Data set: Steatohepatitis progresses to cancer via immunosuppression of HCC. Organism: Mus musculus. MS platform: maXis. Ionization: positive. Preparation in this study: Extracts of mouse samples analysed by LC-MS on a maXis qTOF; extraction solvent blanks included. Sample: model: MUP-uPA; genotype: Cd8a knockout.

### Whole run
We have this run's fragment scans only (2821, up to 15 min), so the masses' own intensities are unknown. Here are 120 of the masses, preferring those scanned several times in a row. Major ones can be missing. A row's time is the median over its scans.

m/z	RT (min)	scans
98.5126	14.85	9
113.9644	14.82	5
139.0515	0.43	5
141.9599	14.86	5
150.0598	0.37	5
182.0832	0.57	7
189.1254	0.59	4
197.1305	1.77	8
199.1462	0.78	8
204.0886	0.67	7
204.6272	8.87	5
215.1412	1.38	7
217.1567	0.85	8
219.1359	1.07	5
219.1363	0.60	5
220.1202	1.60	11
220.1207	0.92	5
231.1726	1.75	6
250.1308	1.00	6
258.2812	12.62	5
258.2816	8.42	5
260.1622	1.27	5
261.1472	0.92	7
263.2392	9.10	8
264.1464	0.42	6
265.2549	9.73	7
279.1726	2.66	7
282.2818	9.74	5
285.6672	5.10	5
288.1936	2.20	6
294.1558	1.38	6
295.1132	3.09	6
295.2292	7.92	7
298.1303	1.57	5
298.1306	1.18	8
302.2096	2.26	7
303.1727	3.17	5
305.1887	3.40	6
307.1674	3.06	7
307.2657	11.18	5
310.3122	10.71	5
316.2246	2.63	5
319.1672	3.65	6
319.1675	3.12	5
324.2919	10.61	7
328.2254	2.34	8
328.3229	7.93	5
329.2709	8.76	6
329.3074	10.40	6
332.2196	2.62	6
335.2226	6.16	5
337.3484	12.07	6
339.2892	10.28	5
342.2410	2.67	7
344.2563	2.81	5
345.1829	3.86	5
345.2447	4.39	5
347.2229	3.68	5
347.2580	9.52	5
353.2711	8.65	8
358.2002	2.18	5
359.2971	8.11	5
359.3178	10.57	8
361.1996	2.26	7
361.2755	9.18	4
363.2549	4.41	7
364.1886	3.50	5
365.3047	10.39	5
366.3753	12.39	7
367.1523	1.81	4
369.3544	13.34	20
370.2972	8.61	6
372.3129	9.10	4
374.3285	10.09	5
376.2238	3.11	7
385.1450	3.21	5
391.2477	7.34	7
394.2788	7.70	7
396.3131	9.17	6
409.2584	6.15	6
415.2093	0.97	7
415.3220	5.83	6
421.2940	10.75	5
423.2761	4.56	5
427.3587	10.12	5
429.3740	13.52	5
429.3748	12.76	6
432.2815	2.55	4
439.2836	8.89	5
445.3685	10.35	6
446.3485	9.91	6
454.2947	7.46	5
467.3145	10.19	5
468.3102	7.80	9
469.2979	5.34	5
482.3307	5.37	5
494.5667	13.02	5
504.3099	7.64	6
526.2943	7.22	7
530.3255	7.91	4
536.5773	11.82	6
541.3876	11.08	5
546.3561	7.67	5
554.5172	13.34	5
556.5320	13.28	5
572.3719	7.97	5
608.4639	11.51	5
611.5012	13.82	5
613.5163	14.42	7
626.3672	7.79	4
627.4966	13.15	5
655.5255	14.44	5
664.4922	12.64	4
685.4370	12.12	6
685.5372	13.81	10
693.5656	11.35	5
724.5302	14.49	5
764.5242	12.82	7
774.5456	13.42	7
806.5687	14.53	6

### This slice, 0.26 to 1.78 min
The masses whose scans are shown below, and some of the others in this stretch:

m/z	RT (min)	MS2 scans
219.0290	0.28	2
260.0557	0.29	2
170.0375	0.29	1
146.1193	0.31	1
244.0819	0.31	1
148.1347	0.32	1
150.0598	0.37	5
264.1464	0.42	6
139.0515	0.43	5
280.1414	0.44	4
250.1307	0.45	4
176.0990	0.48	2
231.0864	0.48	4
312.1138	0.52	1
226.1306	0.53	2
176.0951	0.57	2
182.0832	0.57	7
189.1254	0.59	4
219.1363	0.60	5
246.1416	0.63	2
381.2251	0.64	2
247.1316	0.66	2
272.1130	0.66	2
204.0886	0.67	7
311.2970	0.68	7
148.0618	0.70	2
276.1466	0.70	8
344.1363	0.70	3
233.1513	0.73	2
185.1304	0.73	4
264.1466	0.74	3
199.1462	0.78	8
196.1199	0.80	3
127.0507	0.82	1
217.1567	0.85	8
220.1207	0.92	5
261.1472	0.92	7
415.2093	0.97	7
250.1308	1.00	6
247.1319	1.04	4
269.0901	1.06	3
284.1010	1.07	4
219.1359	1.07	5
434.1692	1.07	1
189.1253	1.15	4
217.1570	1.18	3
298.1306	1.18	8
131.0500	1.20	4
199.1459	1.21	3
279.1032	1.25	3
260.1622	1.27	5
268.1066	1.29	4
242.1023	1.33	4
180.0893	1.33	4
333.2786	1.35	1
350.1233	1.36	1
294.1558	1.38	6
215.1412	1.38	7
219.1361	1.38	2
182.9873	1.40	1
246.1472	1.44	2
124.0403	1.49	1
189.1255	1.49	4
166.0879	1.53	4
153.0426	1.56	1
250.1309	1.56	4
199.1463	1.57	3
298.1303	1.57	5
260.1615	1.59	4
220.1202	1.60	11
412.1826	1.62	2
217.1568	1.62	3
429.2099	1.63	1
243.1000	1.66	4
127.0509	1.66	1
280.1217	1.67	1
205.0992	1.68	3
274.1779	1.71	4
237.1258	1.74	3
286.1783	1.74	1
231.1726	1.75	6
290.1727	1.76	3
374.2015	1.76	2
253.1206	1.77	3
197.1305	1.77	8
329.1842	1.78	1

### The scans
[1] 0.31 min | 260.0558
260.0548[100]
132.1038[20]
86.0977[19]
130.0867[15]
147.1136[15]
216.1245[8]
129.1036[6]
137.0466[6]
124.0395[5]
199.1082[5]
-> Unassigned.

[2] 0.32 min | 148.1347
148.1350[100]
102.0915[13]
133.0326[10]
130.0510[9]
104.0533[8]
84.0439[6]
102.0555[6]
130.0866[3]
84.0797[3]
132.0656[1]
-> Ion formula probably C7H18NO2+. A better scan would help confirm this.

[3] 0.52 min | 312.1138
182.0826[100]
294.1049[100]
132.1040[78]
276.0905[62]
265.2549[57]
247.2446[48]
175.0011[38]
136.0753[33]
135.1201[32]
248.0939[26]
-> C11H22NO7S+; most likely C11H21NO7S as [M+H]+. No structure assigned.
Peak formulas, by exact mass:
  132.1040 C6H14NO2+ loss of C5H8O5S
  136.0753 C8H10NO+
  182.0826 C9H12NO3+
  248.0939 C10H18NO4S+ loss of CH2O2 + H2O
  276.0905 C11H18NO5S+ loss of 2 H2O
  294.1049 C11H20NO6S+ loss of H2O

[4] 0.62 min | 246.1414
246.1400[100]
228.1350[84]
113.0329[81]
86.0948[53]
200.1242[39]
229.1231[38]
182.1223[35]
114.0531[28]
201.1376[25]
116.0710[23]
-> Unknown.

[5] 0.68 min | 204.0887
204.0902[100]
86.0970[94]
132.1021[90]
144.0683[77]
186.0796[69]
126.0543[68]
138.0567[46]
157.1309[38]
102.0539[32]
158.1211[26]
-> Ion formula probably C8H14NO5+.
Peak formulas, by exact mass:
  86.0970 C5H12N+ loss of C3H2O5
  102.0539 C4H8NO2+ loss of C4H6O3
  126.0543 C6H8NO2+ loss of C2H6O3
  132.1021 C6H14NO2+ loss of C2O3
  138.0567 C7H8NO2+
  144.0683 C6H10NO3+ loss of C2H4O2
  186.0796 C8H12NO4+ loss of H2O
  204.0902 C8H14NO5+ (precursor)

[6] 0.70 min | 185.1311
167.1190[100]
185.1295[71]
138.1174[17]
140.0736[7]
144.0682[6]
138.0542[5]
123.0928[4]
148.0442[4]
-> Formula candidates: C9H17N2O2+ 0.69. Assuming C9H17N2O2+: assigned ions: 167.1190 C9H15N2O+, 123.0928 C7H11N2+.

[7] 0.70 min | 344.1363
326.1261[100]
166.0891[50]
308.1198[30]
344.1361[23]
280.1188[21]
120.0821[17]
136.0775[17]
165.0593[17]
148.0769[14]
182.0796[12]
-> C15H22NO8+; most likely C15H21NO8 as [M+H]+. No structure assigned. Class: Carboxylic acids and derivatives. A better scan would help confirm this.
Ranked candidates for C15H21NO8 [M+H]+:
  N-(1-deoxy-fructopyranos-1-yl)-tyrosine betaine, O=C(O)C(Cc1ccc(O)cc1)NCC1(O)OCC(O)C(O)C1O, p=23%
  N-Fructosyl tyrosine, O=C(O)C(Cc1ccc(O)cc1)NCC1(O)OC(CO)C(O)C1O, p=15%
  other, p=62%
Peak formulas, by exact mass:
  120.0821 C8H10N+
  136.0775 C8H10NO+
  148.0769 C9H10NO+ loss of C6H12O7
  166.0891 C9H12NO2+ loss of C6H10O6
  280.1188 C14H18NO5+ loss of CH2O2 + H2O
  326.1261 C15H20NO7+ loss of H2O
  344.1361 C15H22NO8+ (precursor)

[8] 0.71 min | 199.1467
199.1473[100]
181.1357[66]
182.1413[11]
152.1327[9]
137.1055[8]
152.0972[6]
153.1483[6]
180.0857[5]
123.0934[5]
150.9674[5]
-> Ion formula probably C10H19N2O2+. A better scan would help confirm this.
Peak formulas, by exact mass:
  123.0934 C7H11N2+ loss of C3H8O2
  181.1357 C10H17N2O+ loss of H2O
  199.1473 C10H19N2O2+ (precursor)

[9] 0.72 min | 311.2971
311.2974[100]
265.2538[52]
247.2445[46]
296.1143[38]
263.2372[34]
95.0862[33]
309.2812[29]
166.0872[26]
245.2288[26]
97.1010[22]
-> C20H39O2+; most likely C20H38O2 as [M+H]+. No structure assigned. Class: Fatty Acyls.
Peak formulas, by exact mass:
  95.0862 C7H11+
  97.1010 C7H13+
  245.2288 C18H29+
  247.2445 C18H31+
  263.2372 C18H31O+
  265.2538 C18H33O+ loss of C2H6O
  311.2974 C20H39O2+ (precursor)

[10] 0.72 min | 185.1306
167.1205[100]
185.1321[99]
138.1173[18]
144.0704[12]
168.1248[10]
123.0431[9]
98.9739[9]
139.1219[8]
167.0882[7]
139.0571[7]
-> Neutral losses: H2O to 167.1205. Formula candidates: C9H17N2O2+ 0.72.

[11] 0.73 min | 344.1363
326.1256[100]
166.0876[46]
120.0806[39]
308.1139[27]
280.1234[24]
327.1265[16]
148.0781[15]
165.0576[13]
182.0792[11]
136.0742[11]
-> C15H22NO8+; most likely C15H21NO8 as [M+H]+. No structure assigned.
Ranked candidates for C15H21NO8 [M+H]+:
  O=C(O)C(Cc1ccccc1)NC(=O)C(O)C(O)C(O)C(O)CO, p=31%
  O=C(O)C(Cc1ccc(O)cc1)NCC(=O)C(O)C(O)C(O)CO, p=3%
  other, p=66%
Peak formulas, by exact mass:
  120.0806 C8H10N+
  148.0781 C9H10NO+ loss of C6H12O7
  166.0876 C9H12NO2+ loss of C6H10O6
  308.1139 C15H18NO6+ loss of 2 H2O
  326.1256 C15H20NO7+ loss of H2O

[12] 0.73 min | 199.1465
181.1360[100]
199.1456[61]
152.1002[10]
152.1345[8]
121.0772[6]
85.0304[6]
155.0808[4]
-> C10H19N2O2+; most likely C10H18N2O2 as [M+H]+. No structure assigned. A better scan would help confirm this.
Peak formulas, by exact mass:
  85.0304 C4H5O2+ loss of C6H14N2
  121.0772 C7H9N2+
  155.0808 C7H11N2O2+ loss of C3H8
  181.1360 C10H17N2O+ loss of H2O
  199.1456 C10H19N2O2+ (precursor)

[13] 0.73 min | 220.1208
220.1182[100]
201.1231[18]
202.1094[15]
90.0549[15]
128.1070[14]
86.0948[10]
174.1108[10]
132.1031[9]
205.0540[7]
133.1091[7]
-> Ion formula probably C9H18NO5+. A better scan would help confirm this.

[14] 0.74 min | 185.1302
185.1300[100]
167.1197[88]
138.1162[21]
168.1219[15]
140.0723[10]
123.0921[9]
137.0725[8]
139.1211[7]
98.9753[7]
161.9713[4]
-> C9H17N2O2+; most likely C9H16N2O2 as [M+H]+. No structure assigned.
Peak formulas, by exact mass:
  123.0921 C7H11N2+ loss of C2H6O2
  137.0725 C7H9N2O+
  140.0723 C7H10NO2+ loss of C2H7N
  167.1197 C9H15N2O+ loss of H2O
  185.1300 C9H17N2O2+ (precursor)

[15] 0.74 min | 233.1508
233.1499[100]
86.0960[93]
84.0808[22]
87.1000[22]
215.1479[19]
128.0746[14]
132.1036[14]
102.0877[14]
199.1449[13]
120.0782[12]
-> C10H21N2O4+; most likely C10H20N2O4 as [M+H]+. No structure assigned. Class: Carboxylic acids and derivatives.
Peak formulas, by exact mass:
  84.0808 C5H10N+ loss of C5H11NO4
  86.0960 C5H12N+ loss of C5H9NO4
  132.1036 C6H14NO2+ loss of C4H7NO2
  233.1499 C10H21N2O4+ (precursor)

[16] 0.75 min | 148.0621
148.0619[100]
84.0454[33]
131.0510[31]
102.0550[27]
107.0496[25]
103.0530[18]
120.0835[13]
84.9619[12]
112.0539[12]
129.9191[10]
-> C5H10NO4+; most likely C5H9NO4 as [M+H]+. No structure assigned.

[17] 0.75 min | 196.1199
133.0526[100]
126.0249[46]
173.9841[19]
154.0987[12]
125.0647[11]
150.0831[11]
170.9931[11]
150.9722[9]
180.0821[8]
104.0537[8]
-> Ion formula probably C7H18NO5+. A better scan would help confirm this. Some main peaks are unassigned, so the spectrum may be mixed.

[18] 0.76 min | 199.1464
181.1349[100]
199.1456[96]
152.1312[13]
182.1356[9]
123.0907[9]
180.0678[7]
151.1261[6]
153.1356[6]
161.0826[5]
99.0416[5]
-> Ion formula probably C10H19N2O2+. A better scan would help confirm this.
Peak formulas, by exact mass:
  123.0907 C7H11N2+ loss of C3H8O2
  181.1349 C10H17N2O+ loss of H2O
  199.1456 C10H19N2O2+ (precursor)

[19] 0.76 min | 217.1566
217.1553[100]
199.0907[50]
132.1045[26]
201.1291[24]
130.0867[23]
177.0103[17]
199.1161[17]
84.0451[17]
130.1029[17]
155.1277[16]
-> Ion formula probably C10H21N2O3+. A better scan would help confirm this.

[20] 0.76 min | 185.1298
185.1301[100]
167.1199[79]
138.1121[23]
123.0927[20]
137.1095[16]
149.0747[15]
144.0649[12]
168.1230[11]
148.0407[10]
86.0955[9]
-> Ion formula probably C9H17N2O2+.
Peak formulas, by exact mass:
  86.0955 C5H12N+ loss of C4H5NO2
  123.0927 C7H11N2+ loss of C2H6O2
  137.1095 C8H13N2+ loss of CH4O2
  167.1199 C9H15N2O+ loss of H2O
  185.1301 C9H17N2O2+ (precursor)

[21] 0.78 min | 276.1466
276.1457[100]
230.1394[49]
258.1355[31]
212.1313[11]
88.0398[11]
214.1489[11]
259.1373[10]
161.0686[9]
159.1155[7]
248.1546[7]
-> Ion formula probably C12H22NO6+. A better scan would help confirm this.
Peak formulas, by exact mass:
  88.0398 C3H6NO2+ loss of C9H16O4
  212.1313 C11H18NO3+ loss of CH2O2 + H2O
  230.1394 C11H20NO4+ loss of CH2O2
  258.1355 C12H20NO5+ loss of H2O
  276.1457 C12H22NO6+ (precursor)

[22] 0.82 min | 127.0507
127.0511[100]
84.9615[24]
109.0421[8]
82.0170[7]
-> C5H7N2O2+; most likely C5H6N2O2 as [M+H]+. No structure assigned.

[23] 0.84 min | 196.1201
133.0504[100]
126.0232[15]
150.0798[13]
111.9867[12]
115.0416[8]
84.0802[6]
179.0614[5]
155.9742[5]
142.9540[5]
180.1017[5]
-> C7H18NO5+; most likely C7H14O5 as [M+NH4]+. No structure assigned. A better scan would help confirm this.
Peak formulas, by exact mass:
  115.0416 C5H7O3+
  133.0504 C5H9O4+

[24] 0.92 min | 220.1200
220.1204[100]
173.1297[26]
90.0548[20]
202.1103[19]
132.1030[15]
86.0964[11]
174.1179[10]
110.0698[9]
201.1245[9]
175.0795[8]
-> Ion formula probably C9H18NO5+.

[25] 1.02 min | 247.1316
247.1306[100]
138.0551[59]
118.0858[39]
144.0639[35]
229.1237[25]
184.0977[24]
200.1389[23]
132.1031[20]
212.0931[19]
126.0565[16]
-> C10H19N2O5+; most likely C10H18N2O5 as [M+H]+. No structure assigned. A better scan would help confirm this.
Ranked candidates for C10H18N2O5 [M+H]+:
  gamma-glutamylvaline, CC(C)C(NC(=O)CCC(N)C(=O)O)C(=O)O, p=27%
  2-amino-5-[[(1S)-1-carboxybutyl]amino]-5-oxopentanoic acid, CCCC(NC(=O)CCC(N)C(=O)O)C(=O)O, p=19%
  other, p=54%
Peak formulas, by exact mass:
  118.0858 C5H12NO2+ loss of C5H7NO3
  126.0565 C6H8NO2+ loss of C4H11NO3
  132.1031 C6H14NO2+ loss of C4H5NO3
  138.0551 C7H8NO2+
  184.0977 C9H14NO3+ loss of CH5NO2
  212.0931 C10H14NO4+ loss of H2O + NH3
  247.1306 C10H19N2O5+ (precursor)

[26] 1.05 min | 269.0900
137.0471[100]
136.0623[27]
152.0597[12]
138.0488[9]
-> [M+H]+ of C10H12N4O5, probably Inosine, O=c1nc[nH]c2c1ncn2C1OC(CO)C(O)C1O. Class: Purine nucleosides.
Ranked candidates for C10H12N4O5 [M+H]+:
  Inosine, O=c1nc[nH]c2c1ncn2C1OC(CO)C(O)C1O, p=89%
  other, p=11%
Peak formulas, by exact mass:
  136.0623 C4H10NO4+ loss of C6H3N3O
  137.0471 C5H5N4O+ (piece *n1cnc2c(=O)nc[nH]c21)

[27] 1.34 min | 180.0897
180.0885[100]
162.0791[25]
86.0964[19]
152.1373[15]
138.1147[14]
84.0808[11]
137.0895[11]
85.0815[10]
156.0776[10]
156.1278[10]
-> Neutral losses: H2O to 162.0791. Small ions: 86.0964 C5H12N+, 84.0808 C5H10N+. Possible markers: 86.0964 (leucine or isoleucine immonium), 84.0808 (lysine or pipecolate immonium).

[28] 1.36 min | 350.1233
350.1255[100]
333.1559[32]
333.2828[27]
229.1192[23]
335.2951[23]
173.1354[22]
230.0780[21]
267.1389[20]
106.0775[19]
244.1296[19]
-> Ion formula probably C15H21NNaO7+. This ion alone may not settle the call.

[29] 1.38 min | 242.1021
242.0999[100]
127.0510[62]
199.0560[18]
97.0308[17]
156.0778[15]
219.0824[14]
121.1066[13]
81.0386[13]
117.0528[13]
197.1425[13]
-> Small ions: 97.0308 C5H5O2+.

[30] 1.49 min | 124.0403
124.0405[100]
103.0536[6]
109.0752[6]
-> Ion formula probably C6H6NO2+. A better scan would help confirm this.

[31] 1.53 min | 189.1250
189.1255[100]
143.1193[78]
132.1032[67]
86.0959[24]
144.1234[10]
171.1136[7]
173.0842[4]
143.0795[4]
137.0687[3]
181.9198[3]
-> C8H17N2O3+; most likely C8H16N2O3 as [M+H]+. No structure assigned. Class: Carboxylic acids and derivatives.
Ranked candidates for C8H16N2O3 [M+H]+:
  Gly-Ile, CCC(C)C(NC(=O)CN)C(=O)O, p=17%
  other, p=83%
Peak formulas, by exact mass:
  86.0959 C5H12N+ loss of C3H5NO3
  132.1032 C6H14NO2+ loss of C2H3NO
  143.1193 C7H15N2O+ loss of CH2O2
  171.1136 C8H15N2O2+ loss of H2O
  189.1255 C8H17N2O3+ (precursor)

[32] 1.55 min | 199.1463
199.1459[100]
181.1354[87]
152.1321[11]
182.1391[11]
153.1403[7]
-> Ion formula probably C10H19N2O2+.
Peak formulas, by exact mass:
  153.1403 C9H17N2+ loss of CH2O2
  181.1354 C10H17N2O+ loss of H2O
  199.1459 C10H19N2O2+ (precursor)

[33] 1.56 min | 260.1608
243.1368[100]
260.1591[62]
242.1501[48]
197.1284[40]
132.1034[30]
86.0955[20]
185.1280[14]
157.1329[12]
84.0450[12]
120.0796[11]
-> C11H22N3O4+; most likely C11H21N3O4 as [M+H]+. No structure assigned. Class: Carboxylic acids and derivatives.
Peak formulas, by exact mass:
  84.0450 C4H6NO+ loss of C7H16N2O3
  86.0955 C5H12N+ loss of C6H10N2O4
  132.1034 C6H14NO2+ loss of C5H8N2O2
  157.1329 C8H17N2O+ loss of C3H5NO3
  185.1280 C9H17N2O2+ loss of C2H5NO2
  197.1284 C10H17N2O2+ loss of CH5NO2
  242.1501 C11H20N3O3+ loss of H2O
  243.1368 C11H19N2O4+ loss of NH3

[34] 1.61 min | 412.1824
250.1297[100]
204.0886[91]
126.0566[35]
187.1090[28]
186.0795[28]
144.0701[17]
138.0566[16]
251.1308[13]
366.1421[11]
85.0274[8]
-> C16H30NO11+; most likely C16H29NO11 as [M+H]+. No structure assigned. Class: Organooxygen compounds.
Ranked candidates for C16H29NO11 [M+H]+:
  CCOC1OC(CO)C(O)C(OC2OC(CO)C(O)C(O)C2O)C1NC(C)=O (in silico), p=16%
  CCOC1OC(CO)C(O)C(OC2OC(CO)C(O)C(O)C2NC(C)=O)C1O, p=3%
  other, p=81%
Peak formulas, by exact mass:
  85.0274 C4H5O2+
  126.0566 C6H8NO2+
  138.0566 C7H8NO2+
  186.0795 C8H12NO4+
  204.0886 C8H14NO5+
  250.1297 C10H20NO6+ loss of C6H10O5
  366.1421 C14H24NO10+ loss of C2H6O

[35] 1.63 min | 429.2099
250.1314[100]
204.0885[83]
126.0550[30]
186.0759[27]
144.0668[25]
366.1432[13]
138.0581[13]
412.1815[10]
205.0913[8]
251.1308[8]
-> Elutes with scan 34, and the two masses fit one molecule, C16H29NO11, as [M+H]+ there and [M+NH4]+ here. That would make the ion C16H33N2O11+.
Ranked candidates for C16H29NO11 [M+NH4]+:
  CCOC1OC(CO)C(O)C(OC2OC(CO)C(O)C(O)C2O)C1NC(C)=O (in silico), p=19%
  other, p=81%
Peak formulas, by exact mass:
  126.0550 C6H8NO2+
  144.0668 C6H10NO3+
  186.0759 C8H12NO4+
  204.0885 C8H14NO5+
  250.1314 C10H20NO6+ loss of C6H13NO5
  251.1308 C14H19O4+
  366.1432 C14H24NO10+
  412.1815 C16H30NO11+ loss of NH3

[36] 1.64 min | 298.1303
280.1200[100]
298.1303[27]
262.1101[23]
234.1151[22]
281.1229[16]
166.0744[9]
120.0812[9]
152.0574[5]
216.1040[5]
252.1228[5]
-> C14H20NO6+; most likely C14H19NO6 as [M+H]+. No structure assigned. Class: Carboxylic acids and derivatives.
Ranked candidates for C14H19NO6 [M+H]+:
  O=C(O)C(Cc1ccccc1)NCC1(O)OCC(O)C1O, p=24%
  O=C(O)C(Cc1ccccc1)NCC(=O)C(O)C(O)CO, p=19%
  other, p=57%
Peak formulas, by exact mass:
  120.0812 C8H10N+ loss of C6H10O6
  152.0574 C4H10NO5+ loss of C10H10O
  216.1040 C13H14NO2+
  234.1151 C13H16NO3+ loss of CH2O2 + H2O
  252.1228 C13H18NO4+ loss of CH2O2
  262.1101 C14H16NO4+ loss of 2 H2O
  280.1200 C14H18NO5+ loss of H2O
  298.1303 C14H20NO6+ (precursor)

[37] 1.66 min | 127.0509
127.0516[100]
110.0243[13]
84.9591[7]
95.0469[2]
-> C5H7N2O2+; most likely C5H6N2O2 as [M+H]+. No structure assigned.
Ranked candidates for C5H6N2O2 [M+H]+:
  6-methyl-1H-pyrimidine-2,4-dione, Cc1cc(=O)[nH]c(=O)[nH]1, p=18%
  5-Methylisoxazole-3-carboxamide, Cc1cc(C(N)=O)no1, p=3%
  other, p=79%
Peak formulas, by exact mass:
  110.0243 C5H4NO2+ loss of NH3
  127.0516 C5H7N2O2+ (precursor)

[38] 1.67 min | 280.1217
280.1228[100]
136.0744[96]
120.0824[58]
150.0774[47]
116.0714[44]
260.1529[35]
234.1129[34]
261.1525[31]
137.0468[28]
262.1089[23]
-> Ion formula probably C14H18NO5+. A better scan would help confirm this.
Peak formulas, by exact mass:
  116.0714 C5H10NO2+ loss of C9H8O3
  120.0824 C8H10N+ loss of C6H8O5
  137.0468 C4H9O5+ loss of C10H9N
  150.0774 C5H12NO4+ loss of C9H6O
  234.1129 C13H16NO3+ loss of CH2O2
  262.1089 C14H16NO4+ loss of H2O
  280.1228 C14H18NO5+ (precursor)

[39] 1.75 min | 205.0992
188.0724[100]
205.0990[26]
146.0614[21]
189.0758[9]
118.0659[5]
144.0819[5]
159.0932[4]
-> Level 2: Tryptophan | C11H12N2O2 | [M+H]+ | [nH]1cc(CC(N)C(=O)O)c2ccccc12 Alternative with the same formula: O=C(O)CNCc1c[nH]c2ccccc12. (Organoheterocyclic compounds > Indoles and derivatives).
Peak formulas, by exact mass:
  118.0659 C8H8N+ loss of C3H5NO2
  144.0819 C10H10N+ loss of CH3NO2
  146.0614 C9H8NO+ loss of C2H5NO
  159.0932 C10H11N2+ loss of CH2O2
  188.0724 C11H10NO2+ loss of NH3
  205.0990 C11H13N2O2+ (precursor)

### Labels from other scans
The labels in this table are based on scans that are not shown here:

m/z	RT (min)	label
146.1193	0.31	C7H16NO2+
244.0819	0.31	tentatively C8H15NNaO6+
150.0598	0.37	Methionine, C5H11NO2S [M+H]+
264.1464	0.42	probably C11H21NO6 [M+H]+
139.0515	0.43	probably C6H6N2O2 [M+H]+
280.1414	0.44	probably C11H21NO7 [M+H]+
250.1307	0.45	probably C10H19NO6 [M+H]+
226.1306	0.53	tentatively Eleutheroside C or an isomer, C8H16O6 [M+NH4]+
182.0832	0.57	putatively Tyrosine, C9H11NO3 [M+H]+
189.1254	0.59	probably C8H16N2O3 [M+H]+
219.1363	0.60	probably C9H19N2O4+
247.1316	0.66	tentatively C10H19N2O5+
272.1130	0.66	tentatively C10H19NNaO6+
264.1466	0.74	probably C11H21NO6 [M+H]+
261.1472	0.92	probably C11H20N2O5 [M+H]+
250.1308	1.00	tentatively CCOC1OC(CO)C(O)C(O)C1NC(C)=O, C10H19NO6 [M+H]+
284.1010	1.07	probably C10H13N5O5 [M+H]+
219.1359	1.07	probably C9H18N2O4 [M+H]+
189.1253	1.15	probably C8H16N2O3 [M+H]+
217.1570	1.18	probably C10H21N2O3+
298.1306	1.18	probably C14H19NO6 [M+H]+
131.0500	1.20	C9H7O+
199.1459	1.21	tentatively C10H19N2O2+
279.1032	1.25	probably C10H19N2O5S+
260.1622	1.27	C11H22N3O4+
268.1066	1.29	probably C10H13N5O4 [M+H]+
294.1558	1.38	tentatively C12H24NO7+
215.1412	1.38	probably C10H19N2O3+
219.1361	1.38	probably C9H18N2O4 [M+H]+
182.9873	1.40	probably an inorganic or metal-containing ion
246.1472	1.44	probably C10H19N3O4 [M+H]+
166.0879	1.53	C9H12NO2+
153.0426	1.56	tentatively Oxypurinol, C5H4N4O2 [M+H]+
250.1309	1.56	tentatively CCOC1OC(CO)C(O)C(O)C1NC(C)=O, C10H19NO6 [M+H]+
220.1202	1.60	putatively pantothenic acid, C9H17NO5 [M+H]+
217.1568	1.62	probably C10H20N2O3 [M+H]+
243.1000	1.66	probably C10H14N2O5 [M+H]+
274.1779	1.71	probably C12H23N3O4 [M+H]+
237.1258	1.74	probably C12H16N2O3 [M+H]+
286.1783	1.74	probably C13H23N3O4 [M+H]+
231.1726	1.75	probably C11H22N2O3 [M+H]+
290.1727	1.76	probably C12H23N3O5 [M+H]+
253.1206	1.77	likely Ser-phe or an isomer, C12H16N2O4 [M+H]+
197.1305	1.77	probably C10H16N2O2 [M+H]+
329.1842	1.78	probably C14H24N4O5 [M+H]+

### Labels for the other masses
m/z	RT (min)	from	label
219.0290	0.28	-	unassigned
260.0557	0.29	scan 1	unassigned
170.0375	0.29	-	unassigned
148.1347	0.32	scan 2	tentatively C7H18NO2+
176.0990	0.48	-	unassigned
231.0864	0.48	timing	probably [M+Na]+ of the molecule that gives 226.1306 (tentatively Eleutheroside C or an isomer)
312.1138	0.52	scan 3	probably C11H21NO7S [M+H]+
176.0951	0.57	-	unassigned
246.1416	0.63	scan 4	unassigned
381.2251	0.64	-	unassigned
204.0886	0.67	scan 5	tentatively C8H14NO5+
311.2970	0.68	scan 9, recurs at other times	probably C20H38O2 [M+H]+ (perhaps background, or a peak's tail)
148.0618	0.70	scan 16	probably C5H9NO4 [M+H]+
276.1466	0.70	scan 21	tentatively C12H22NO6+
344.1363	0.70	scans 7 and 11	probably C15H21NO8 [M+H]+
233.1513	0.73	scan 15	probably C10H20N2O4 [M+H]+
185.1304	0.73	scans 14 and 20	probably C9H16N2O2 [M+H]+
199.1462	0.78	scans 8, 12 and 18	probably C10H18N2O2 [M+H]+
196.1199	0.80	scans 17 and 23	probably C7H14O5 [M+NH4]+
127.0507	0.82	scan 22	probably C5H6N2O2 [M+H]+
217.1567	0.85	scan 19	tentatively C10H21N2O3+
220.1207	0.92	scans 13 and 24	tentatively C9H18NO5+
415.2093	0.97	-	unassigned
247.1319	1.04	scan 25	probably C10H18N2O5 [M+H]+
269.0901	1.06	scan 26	likely Inosine, C10H12N4O5 [M+H]+
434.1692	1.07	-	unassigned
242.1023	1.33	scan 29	unassigned
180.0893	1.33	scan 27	unassigned
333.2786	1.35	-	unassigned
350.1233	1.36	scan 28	tentatively C15H21NNaO7+
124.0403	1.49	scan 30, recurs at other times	tentatively C6H6NO2+ (perhaps background, or a peak's tail)
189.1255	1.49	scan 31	probably C8H16N2O3 [M+H]+
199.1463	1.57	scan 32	tentatively C10H19N2O2+
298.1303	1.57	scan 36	probably C14H19NO6 [M+H]+
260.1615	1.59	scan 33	probably C11H21N3O4 [M+H]+
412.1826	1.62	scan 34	probably C16H29NO11 [M+H]+
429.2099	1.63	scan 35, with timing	probably [M+NH4]+ of the molecule that gives 412.1826 (C16H29NO11)
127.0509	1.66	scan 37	probably C5H6N2O2 [M+H]+
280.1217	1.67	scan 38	tentatively C14H18NO5+
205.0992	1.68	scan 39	putatively Tryptophan or an isomer, C11H12N2O2 [M+H]+
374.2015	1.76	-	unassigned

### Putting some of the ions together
- At 0.53 min, 2 masses probably come from one molecule, tentatively Eleutheroside C or an isomer (C8H16O6): 226.1306 [M+NH4]+ and 231.0864 [M+Na]+.
- At 1.62 min, 2 masses probably come from one molecule, C16H29NO11: 412.1826 [M+H]+ and 429.2099 [M+NH4]+.